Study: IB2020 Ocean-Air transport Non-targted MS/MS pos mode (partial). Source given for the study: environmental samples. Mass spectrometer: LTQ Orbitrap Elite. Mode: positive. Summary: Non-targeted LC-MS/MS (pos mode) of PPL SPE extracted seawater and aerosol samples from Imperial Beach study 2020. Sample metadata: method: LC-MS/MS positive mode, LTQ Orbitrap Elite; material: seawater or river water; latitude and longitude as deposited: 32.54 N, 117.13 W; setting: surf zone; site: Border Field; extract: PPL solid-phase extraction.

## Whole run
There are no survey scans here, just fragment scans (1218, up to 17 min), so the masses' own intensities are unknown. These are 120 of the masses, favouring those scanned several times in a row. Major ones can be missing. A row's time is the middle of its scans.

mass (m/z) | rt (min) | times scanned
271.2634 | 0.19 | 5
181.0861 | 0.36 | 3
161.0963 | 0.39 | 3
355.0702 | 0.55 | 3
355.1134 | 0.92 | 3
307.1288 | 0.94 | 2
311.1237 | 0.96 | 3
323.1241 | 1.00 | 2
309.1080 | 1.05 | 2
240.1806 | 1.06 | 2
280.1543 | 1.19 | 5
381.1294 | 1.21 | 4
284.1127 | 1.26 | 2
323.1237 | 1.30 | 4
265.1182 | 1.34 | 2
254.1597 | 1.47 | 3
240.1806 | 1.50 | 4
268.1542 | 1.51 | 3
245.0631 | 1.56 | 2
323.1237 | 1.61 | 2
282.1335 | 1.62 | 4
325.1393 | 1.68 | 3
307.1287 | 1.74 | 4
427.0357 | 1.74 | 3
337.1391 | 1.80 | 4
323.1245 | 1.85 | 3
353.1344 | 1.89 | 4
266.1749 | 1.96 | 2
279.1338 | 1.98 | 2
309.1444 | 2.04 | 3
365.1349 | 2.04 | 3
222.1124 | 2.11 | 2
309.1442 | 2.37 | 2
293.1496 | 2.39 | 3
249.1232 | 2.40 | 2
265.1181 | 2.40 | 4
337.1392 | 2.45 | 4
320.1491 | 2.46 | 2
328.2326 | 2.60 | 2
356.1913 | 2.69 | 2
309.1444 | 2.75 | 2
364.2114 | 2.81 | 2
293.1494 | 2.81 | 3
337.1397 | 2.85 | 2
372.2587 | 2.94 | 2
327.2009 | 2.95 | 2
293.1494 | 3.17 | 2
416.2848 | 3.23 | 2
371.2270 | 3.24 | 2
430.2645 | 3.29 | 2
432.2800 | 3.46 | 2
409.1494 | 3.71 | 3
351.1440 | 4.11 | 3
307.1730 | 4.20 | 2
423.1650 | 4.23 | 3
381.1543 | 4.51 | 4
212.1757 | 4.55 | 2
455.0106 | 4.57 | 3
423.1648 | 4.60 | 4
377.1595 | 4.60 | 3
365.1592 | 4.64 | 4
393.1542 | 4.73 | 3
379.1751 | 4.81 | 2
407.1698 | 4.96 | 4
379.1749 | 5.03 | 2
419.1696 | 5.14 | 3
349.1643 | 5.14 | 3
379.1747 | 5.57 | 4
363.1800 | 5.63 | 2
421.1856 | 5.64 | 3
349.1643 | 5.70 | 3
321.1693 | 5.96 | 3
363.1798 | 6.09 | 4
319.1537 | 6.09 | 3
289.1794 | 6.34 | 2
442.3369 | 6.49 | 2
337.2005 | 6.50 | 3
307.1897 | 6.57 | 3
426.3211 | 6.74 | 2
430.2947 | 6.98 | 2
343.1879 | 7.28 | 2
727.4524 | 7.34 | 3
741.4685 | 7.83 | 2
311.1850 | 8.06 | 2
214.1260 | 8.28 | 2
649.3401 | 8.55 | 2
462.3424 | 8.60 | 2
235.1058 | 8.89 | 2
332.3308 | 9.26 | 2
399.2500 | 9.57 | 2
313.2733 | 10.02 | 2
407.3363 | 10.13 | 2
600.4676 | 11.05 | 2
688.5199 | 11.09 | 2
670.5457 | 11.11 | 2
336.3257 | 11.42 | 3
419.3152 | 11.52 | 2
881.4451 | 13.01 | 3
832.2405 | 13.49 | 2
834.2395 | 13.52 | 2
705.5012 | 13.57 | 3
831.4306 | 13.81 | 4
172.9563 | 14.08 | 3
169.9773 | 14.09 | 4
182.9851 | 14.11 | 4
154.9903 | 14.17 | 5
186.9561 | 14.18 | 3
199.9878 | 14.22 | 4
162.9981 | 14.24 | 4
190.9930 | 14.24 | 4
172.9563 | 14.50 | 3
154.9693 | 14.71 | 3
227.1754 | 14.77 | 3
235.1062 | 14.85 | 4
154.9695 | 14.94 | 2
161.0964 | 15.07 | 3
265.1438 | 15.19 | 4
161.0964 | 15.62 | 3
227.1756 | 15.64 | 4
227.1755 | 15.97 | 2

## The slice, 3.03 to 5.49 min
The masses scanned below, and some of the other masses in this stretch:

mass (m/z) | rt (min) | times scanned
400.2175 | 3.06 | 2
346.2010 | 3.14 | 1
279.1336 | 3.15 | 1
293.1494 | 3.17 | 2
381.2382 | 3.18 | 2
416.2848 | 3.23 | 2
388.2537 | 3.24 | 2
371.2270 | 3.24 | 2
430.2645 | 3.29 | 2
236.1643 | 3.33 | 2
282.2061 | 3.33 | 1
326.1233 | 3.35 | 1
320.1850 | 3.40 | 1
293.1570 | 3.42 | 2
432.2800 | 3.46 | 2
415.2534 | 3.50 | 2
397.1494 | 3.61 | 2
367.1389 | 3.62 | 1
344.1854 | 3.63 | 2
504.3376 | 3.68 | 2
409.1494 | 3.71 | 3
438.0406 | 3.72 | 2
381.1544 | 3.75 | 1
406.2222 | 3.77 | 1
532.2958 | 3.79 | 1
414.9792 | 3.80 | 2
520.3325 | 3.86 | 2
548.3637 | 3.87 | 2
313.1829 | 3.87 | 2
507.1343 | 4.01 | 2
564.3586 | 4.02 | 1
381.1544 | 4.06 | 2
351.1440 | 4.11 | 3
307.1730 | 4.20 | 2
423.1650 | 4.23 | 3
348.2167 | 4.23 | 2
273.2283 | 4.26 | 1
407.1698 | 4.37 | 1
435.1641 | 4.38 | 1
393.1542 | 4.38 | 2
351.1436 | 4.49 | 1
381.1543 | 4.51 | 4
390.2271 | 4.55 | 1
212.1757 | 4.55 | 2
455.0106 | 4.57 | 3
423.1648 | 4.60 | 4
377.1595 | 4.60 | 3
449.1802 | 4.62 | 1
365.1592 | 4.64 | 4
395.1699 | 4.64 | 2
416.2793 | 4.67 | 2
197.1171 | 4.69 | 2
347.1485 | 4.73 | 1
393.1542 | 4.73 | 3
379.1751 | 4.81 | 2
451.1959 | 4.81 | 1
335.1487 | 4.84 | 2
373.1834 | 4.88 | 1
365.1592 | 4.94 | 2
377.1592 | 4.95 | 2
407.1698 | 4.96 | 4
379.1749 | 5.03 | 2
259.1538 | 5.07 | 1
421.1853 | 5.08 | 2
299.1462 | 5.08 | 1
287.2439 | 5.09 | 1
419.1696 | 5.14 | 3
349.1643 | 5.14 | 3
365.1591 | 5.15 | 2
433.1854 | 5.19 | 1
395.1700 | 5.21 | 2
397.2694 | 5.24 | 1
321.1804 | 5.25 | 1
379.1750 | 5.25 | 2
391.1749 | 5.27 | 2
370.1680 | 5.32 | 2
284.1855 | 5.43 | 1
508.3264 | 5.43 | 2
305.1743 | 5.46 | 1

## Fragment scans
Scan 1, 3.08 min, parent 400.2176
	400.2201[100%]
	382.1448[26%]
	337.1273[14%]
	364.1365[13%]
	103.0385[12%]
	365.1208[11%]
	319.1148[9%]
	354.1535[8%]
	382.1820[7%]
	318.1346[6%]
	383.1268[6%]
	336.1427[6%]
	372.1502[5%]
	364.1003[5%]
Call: Fragments with one fitting formula: 103.0385 C4H7O3+.

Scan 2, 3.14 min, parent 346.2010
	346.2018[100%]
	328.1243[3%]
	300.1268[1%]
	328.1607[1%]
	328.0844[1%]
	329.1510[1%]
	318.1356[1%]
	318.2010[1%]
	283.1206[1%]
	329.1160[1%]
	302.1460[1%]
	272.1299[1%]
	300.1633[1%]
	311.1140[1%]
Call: Tentative composition C20H28NO4+. Another ion of the same compound would help confirm this.

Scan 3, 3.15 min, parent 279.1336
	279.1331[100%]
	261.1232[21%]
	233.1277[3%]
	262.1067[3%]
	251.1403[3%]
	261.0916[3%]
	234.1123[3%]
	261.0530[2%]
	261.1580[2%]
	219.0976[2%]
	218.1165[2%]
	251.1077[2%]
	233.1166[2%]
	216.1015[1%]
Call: Tentative composition C14H19N2O4+. (p = 0.90).
Peak formulas, by exact mass:
- 279.1331 = C14H19N2O4+ precursor
- 262.1067 = C14H16NO4+ (loss of NH3)
- 261.1232 = C14H17N2O3+ (loss of H2O)
- 234.1123 = C13H16NO3+ (loss of CH3NO)
- 233.1277 = C13H17N2O2+ (loss of CH2O2)
- 218.1165 = C13H16NO2+ (loss of CH3NO2)
- 216.1015 = C13H14NO2+ (loss of CH5NO2)

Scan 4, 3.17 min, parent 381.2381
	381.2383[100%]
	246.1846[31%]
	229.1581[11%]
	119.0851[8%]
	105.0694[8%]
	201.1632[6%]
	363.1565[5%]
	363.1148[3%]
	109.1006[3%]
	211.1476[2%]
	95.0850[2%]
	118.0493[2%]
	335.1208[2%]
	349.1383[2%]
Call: Tentative formulas, best first: C20H33N2O5+, score 0.93. Top candidate: [M+H]+ of C20H32N2O5. Under C20H33N2O5+: peaks explained: 246.1846 C16H24NO+, 229.1581 C16H21O+, 201.1632 C15H21+, 119.0851 C9H11+, 118.0493 C4H8NO3+, 109.1006 C8H13+, 105.0694 C8H9+, 95.0850 C7H11+.

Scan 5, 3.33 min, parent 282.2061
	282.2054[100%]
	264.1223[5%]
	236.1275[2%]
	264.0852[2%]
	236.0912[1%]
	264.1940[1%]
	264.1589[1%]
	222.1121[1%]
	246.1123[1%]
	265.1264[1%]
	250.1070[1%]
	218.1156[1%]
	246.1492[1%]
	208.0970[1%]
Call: Tentative composition C16H28NO3+. The call may need more than this one scan.

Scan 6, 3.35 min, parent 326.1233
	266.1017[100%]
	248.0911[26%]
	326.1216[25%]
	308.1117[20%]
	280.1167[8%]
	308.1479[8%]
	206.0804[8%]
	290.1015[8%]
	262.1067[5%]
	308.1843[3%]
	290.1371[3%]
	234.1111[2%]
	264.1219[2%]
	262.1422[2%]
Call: [M+H]+ of C15H19NO7; a weak lead is O=C(O)CCCC(NC(Cc1ccc(O)cc1)C(=O)O)C(=O)O or something close to it. (p = 0.56).
Structure candidates for C15H19NO7 [M+H]+, most likely first:
- O=C(O)CCCC(NC(Cc1ccc(O)cc1)C(=O)O)C(=O)O (0.28)
- CC(=O)OC(C)C(NC(Cc1ccc(O)cc1)C(=O)O)C(=O)O (0.18)
- something else (0.54)
Peak formulas, by exact mass:
- 326.1216 = C15H20NO7+ precursor
- 308.1117 = C15H18NO6+ (loss of H2O)
- 290.1015 = C15H16NO5+ (loss of 2 H2O)
- 280.1167 = C14H18NO5+ (loss of CH2O2)
- 266.1017 = C13H16NO5+ (loss of C2H4O2)
- 262.1067 = C14H16NO4+ (loss of CH2O2 + H2O)
- 248.0911 = C13H14NO4+ (loss of C2H6O3)
- 206.0804 = C11H12NO3+

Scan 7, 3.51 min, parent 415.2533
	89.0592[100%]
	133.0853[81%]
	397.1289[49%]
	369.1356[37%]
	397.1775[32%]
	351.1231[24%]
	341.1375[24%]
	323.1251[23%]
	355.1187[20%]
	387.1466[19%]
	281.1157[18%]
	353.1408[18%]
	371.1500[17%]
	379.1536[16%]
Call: Tentatively Nonaethylene glycol, OCCOCCOCCOCCOCCOCCOCCOCCOCCO (C18H38O10, [M+H]+).

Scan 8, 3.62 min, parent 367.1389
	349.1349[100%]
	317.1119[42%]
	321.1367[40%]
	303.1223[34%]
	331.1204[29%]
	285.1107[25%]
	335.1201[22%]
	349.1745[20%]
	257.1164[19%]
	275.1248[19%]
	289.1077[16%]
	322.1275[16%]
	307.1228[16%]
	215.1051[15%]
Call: Neutral losses: CH2O2 + H2O to 303.1223.

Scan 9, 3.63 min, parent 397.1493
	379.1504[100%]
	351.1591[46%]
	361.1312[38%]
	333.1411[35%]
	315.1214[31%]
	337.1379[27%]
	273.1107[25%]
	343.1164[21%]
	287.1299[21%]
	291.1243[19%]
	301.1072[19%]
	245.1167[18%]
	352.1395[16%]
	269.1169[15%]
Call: Likely metal adduct ion. A better scan would help confirm this. (p = 0.68)

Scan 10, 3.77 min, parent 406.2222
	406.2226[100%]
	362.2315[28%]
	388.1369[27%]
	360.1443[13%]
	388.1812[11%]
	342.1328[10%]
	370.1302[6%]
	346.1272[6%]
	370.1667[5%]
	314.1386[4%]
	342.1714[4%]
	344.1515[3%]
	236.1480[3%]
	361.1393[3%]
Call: Reads as calcium adduct ion (CaC16H36N3O6+). (p = 0.58)

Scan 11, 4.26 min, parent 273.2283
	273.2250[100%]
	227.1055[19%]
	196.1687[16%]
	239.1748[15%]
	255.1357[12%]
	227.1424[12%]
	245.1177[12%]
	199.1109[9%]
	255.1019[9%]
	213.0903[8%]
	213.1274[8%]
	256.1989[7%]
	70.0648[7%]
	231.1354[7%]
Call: The ion is C13H29N4O2+. A better scan would help confirm this.

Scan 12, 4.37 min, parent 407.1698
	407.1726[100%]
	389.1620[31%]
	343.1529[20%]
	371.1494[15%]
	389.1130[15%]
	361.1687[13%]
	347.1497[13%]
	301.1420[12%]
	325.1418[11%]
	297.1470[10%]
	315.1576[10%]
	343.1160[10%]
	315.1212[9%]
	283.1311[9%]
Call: Neutral losses: CH2O2 + H2O to 343.1529.

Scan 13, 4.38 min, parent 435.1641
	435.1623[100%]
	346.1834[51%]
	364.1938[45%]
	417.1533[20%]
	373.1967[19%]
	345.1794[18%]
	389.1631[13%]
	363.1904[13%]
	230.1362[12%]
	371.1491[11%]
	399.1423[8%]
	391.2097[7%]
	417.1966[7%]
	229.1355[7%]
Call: Tentative composition C22H27O9+. A better scan would help confirm this.

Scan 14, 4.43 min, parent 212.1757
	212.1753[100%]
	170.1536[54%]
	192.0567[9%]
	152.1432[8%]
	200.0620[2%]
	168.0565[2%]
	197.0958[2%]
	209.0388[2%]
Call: Tentative composition C11H22N3O+. (p = 0.63).
Peak formulas, by exact mass:
- 212.1753 = C11H22N3O+ precursor
- 170.1536 = C10H20NO+ (loss of CH2N2)
- 152.1432 = C10H18N+ (loss of CH4N2O)

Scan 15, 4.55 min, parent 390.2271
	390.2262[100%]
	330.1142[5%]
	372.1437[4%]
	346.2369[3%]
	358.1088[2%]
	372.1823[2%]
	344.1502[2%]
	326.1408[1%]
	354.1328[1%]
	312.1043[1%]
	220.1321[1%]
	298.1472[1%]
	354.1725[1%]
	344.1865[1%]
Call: Reads as calcium adduct ion (CaC16H36N3O5+). (p = 0.53)

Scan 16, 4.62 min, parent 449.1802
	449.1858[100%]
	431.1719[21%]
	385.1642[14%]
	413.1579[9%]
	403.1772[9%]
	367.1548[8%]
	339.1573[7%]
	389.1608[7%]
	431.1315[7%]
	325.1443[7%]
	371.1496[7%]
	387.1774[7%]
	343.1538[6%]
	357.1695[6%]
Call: Neutral losses: 2 H2O to 413.1579.

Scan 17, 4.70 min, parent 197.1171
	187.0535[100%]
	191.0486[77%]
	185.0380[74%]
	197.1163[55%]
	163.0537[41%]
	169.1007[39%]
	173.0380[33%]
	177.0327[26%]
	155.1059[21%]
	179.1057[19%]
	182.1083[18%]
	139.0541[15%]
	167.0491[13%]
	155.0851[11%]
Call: The ion is C11H17O3+. A better scan would help confirm this.

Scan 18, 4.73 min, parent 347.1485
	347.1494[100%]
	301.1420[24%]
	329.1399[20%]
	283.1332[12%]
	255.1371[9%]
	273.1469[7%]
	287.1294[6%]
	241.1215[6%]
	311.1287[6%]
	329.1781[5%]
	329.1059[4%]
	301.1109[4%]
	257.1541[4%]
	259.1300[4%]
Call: Tentative composition C19H23O6+. May be an in-source fragment. (p = 0.85).
Peak formulas, by exact mass:
- 347.1494 = C19H23O6+ precursor
- 301.1420 = C18H21O4+ (loss of CH2O2)
- 273.1469 = C17H21O3+ (loss of C2H2O3)
- 255.1371 = C17H19O2+ (loss of C2H4O4)
- 241.1215 = C16H17O2+

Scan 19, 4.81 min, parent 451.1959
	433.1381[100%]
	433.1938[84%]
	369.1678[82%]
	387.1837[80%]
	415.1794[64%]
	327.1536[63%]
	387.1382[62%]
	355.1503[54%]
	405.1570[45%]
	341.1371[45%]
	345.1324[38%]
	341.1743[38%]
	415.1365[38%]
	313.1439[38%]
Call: Tentative composition C23H31O9+. (p = 0.59).
Peak formulas, by exact mass:
- 369.1678 = C22H25O5+
- 345.1324 = C19H21O6+
- 341.1743 = C21H25O4+
- 341.1371 = C20H21O5+

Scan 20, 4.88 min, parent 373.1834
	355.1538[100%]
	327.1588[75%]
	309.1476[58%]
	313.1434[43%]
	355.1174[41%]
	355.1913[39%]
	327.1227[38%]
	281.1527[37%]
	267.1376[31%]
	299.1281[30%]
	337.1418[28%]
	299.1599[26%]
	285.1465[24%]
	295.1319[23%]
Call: Reads as calcium adduct ion (CaC16H33N2O3S+). (p = 0.67)

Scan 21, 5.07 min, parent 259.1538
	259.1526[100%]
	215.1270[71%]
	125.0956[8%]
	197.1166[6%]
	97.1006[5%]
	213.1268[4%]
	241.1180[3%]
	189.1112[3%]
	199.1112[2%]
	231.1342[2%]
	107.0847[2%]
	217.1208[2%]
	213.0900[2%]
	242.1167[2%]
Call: Likely formula C13H22O5 ([M+H]+, ion C13H23O5+). A better scan would help confirm this. (p = 0.75).
Structure candidates, most likely first:
- 1,4,7-trioxacyclohexadecane-8,16-dione, O=C1CCCCCCCC(=O)OCCOCCO1 as [M+H]+ (0.44)
- 9-[2-(2-hydroxyethoxy)ethoxy]-9-oxononanoic acid, O=C(O)CCCCCCCC(=O)OCCOCCO as [M+H-H2O]+ (0.04)
- bis(2-hydroxyethyl) nonanedioate, O=C(CCCCCCCC(=O)OCCO)OCCO as [M+H-H2O]+ (0.03)
- something else (0.49)
Peak formulas, by exact mass:
- 259.1526 = C13H23O5+ precursor
- 215.1270 = C11H19O4+ (loss of C2H4O)
- 197.1166 = C11H17O3+ (loss of C2H6O2)
- 125.0956 = C8H13O+
- 97.1006 = C7H13+

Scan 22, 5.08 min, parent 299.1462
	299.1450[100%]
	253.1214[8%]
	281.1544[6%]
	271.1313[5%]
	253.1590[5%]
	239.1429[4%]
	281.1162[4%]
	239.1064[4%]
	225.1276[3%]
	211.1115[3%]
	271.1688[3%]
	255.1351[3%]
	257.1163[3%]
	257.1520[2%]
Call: Tentative composition C13H24NaO6+. Another ion of the same compound would help confirm this.

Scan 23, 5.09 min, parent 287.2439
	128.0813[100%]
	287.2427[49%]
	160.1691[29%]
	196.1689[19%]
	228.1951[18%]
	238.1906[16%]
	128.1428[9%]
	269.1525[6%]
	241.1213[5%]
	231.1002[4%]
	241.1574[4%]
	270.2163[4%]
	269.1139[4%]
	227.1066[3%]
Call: Likely formula C14H30N4O2 ([M+H]+, ion C14H31N4O2+). (p = 0.78).
Peak formulas, by exact mass:
- 287.2427 = C14H31N4O2+ precursor
- 238.1906 = C13H24N3O+
- 228.1951 = C13H26NO2+ (loss of CH5N3)
- 196.1689 = C12H22NO+ (loss of C2H9N3O)
- 160.1691 = C9H22NO+
- 128.1428 = C8H18N+
- 128.0813 = C5H10N3O+

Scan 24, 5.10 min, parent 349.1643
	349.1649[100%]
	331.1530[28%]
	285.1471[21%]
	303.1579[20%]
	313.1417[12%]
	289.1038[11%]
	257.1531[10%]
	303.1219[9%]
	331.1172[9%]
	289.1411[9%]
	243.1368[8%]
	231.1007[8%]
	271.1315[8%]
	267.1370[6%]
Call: Likely formula C19H24O6 ([M+H]+, ion C19H25O6+). (p = 0.94).
Peak formulas, by exact mass:
- 349.1649 = C19H25O6+ precursor
- 331.1530 = C19H23O5+ (loss of H2O)
- 313.1417 = C19H21O4+ (loss of 2 H2O)
- 303.1579 = C18H23O4+ (loss of CH2O2)
- 303.1219 = C17H19O5+ (loss of C2H6O)
- 285.1471 = C18H21O3+ (loss of CH2O2 + H2O)
- 271.1315 = C17H19O3+ (loss of C2H6O3)
- 267.1370 = C18H19O2+
- 257.1531 = C17H21O2+ (loss of C2H4O4)
- 243.1368 = C16H19O2+
- 231.1007 = C14H15O3+

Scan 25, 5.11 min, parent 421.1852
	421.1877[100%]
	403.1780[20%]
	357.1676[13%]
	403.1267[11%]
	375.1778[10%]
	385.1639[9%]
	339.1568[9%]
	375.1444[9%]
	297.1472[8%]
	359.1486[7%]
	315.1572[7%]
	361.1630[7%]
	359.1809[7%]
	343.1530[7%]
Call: Neutral losses: 2 H2O to 385.1639, CH2O2 to 375.1778, C2H4O2 to 361.1630, CH2O2 + H2O to 357.1676.

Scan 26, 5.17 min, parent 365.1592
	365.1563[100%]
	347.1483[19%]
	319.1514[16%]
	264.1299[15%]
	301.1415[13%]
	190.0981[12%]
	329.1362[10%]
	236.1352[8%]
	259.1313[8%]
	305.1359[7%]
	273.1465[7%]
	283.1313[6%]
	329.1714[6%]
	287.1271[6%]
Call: Likely formula C19H24O7 ([M+H]+, ion C19H25O7+). (p = 0.91).
Peak formulas, by exact mass:
- 365.1563 = C19H25O7+ precursor
- 347.1483 = C19H23O6+ (loss of H2O)
- 329.1362 = C19H21O5+ (loss of 2 H2O)
- 301.1415 = C18H21O4+ (loss of CH2O2 + H2O)
- 287.1271 = C17H19O4+ (loss of C2H6O3)
- 283.1313 = C18H19O3+
- 273.1465 = C17H21O3+ (loss of C2H4O4)
- 259.1313 = C16H19O3+
- 190.0981 = C12H14O2+•

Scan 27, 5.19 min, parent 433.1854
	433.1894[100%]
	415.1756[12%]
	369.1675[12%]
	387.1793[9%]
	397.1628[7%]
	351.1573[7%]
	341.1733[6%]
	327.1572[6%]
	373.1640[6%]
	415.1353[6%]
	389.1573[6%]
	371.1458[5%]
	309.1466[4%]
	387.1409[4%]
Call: Neutral losses: 2 H2O to 397.1628, CH2O2 to 387.1793, C2H4O2 to 373.1640, CH2O2 + H2O to 369.1675.

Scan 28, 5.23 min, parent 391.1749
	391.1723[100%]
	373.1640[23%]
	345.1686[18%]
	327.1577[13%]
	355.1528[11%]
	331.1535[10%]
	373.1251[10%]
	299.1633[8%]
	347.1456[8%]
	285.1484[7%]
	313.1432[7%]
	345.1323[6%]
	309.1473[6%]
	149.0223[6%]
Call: Likely formula C21H26O7 ([M+H]+, ion C21H27O7+). (p = 0.77).
Structure candidates for C21H26O7 [M+H]+, most likely first:
- Salvinorin B, COC(=O)C1CC(O)C(=O)C2C1(C)CCC1C(=O)OC(c3ccoc3)CC12C (0.10)
- something else (0.90)
Peak formulas, by exact mass:
- 391.1723 = C21H27O7+ precursor
- 373.1640 = C21H25O6+ (loss of H2O)
- 355.1528 = C21H23O5+ (loss of 2 H2O)
- 345.1686 = C20H25O5+ (loss of CH2O2)
- 345.1323 = C19H21O6+ (loss of C2H6O)
- 331.1535 = C19H23O5+ (loss of C2H4O2)
- 327.1577 = C20H23O4+ (loss of CH2O2 + H2O)
- 309.1473 = C20H21O3+
- 299.1633 = C19H23O3+ (loss of C2H4O4)
- 149.0223 = C8H5O3+

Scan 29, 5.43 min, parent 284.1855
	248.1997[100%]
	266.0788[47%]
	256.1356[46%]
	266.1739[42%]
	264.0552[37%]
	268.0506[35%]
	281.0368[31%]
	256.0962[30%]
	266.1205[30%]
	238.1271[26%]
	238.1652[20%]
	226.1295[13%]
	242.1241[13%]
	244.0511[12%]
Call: The ion is C15H26NO4+. A better scan would help confirm this.

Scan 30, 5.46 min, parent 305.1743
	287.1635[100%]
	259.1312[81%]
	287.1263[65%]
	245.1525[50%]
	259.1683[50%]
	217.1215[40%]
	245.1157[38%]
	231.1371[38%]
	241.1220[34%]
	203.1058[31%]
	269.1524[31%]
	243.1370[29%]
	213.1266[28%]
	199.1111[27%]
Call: Neutral losses: H2O to 287.1635, CH2O2 to 259.1683, C2H6O to 259.1312, C2H4O2 to 245.1525.

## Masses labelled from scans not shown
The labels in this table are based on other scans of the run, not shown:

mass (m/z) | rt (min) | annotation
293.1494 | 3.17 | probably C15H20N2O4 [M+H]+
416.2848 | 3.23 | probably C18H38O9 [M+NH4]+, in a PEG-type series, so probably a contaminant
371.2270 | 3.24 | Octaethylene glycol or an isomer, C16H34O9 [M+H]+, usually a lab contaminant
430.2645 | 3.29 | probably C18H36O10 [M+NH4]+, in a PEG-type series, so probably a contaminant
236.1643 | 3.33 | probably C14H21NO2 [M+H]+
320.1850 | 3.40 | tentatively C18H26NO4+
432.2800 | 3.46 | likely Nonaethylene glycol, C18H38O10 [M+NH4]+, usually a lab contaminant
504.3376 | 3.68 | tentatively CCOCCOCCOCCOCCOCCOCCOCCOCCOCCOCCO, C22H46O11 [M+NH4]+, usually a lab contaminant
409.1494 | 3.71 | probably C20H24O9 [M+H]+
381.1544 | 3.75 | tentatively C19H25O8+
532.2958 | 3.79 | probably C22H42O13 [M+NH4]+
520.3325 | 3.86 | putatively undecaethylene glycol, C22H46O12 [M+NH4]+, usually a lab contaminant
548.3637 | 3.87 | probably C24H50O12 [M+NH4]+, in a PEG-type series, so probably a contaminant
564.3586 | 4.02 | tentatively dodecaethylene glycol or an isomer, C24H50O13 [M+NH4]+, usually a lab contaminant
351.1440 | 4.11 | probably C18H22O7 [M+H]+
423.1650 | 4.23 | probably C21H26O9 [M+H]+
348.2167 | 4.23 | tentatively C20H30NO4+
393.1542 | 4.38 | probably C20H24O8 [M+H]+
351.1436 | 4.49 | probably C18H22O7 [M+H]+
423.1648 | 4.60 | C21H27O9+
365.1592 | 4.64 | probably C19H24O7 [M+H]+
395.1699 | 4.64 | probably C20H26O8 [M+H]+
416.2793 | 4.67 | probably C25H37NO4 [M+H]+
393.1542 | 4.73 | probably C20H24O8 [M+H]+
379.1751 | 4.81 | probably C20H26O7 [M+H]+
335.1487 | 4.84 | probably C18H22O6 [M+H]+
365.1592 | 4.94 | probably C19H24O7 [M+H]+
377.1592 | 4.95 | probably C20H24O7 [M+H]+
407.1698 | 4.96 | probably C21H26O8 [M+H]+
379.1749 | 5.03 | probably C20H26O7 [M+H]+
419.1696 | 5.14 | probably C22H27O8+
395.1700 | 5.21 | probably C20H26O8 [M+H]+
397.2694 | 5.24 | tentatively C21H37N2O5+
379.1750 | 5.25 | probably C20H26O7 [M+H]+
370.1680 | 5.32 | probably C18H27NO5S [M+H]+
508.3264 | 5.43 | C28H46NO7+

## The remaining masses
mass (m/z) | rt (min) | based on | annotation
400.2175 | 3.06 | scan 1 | unassigned
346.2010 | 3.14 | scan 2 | tentatively C20H28NO4+
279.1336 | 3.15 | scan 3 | tentatively C14H19N2O4+
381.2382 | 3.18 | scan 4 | unassigned
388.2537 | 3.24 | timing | probably [M+NH4]+ of the molecule that gives 371.2270 (Octaethylene glycol or an isomer), usually a lab contaminant
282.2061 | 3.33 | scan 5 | tentatively C16H28NO3+
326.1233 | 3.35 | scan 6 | tentatively O=C(O)CCCC(NC(Cc1ccc(O)cc1)C(=O)O)C(=O)O or an isomer, C15H19NO7 [M+H]+
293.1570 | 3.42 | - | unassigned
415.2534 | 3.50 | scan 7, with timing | probably [M+H]+ of the molecule that gives 432.2800 (likely Nonaethylene glycol), usually a lab contaminant
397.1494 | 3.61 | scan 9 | probably a metal adduct ion
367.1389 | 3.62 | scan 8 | unassigned
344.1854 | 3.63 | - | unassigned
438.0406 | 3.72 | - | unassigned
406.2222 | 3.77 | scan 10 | probably a calcium adduct ion
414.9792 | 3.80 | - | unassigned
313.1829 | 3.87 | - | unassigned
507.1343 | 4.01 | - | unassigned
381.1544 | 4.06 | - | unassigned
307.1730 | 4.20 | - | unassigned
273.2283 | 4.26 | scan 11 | probably C13H29N4O2+
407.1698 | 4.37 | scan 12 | unassigned
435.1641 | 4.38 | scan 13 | tentatively C22H27O9+
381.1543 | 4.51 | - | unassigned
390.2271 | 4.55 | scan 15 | probably a calcium adduct ion
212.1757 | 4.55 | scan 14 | tentatively C11H22N3O+
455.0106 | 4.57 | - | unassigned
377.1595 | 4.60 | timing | probably [M+H-H2O]+ of the molecule that gives 395.1699 (C20H26O8)
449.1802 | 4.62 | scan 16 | unassigned
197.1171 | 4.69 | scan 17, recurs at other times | probably C11H17O3+ (perhaps background, or a peak's tail)
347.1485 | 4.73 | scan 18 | tentatively C19H23O6+
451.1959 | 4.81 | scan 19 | tentatively C23H31O9+
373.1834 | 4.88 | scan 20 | probably a calcium adduct ion
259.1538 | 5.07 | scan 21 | probably C13H22O5 [M+H]+
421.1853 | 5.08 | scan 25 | unassigned
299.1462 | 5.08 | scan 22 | tentatively C13H24NaO6+
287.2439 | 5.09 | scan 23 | probably C14H30N4O2 [M+H]+
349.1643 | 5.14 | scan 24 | probably C19H24O6 [M+H]+
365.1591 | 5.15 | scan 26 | probably C19H24O7 [M+H]+
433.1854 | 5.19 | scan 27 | unassigned
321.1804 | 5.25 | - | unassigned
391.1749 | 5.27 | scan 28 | probably C21H26O7 [M+H]+
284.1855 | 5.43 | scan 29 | probably C15H26NO4+
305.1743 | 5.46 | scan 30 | unassigned

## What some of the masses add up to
- At 3.24 min, 2 masses probably come from one molecule, Octaethylene glycol or an isomer (C16H34O9), usually a lab contaminant: 371.2270 [M+H]+ and 388.2537 [M+NH4]+.
- At 3.46 min, 2 masses probably come from one molecule, likely Nonaethylene glycol (C18H38O10), usually a lab contaminant: 432.2800 [M+NH4]+ and 415.2534 [M+H]+.
- At 4.64 min, 2 masses probably come from one molecule, C20H26O8: 395.1699 [M+H]+ and 377.1595 [M+H-H2O]+.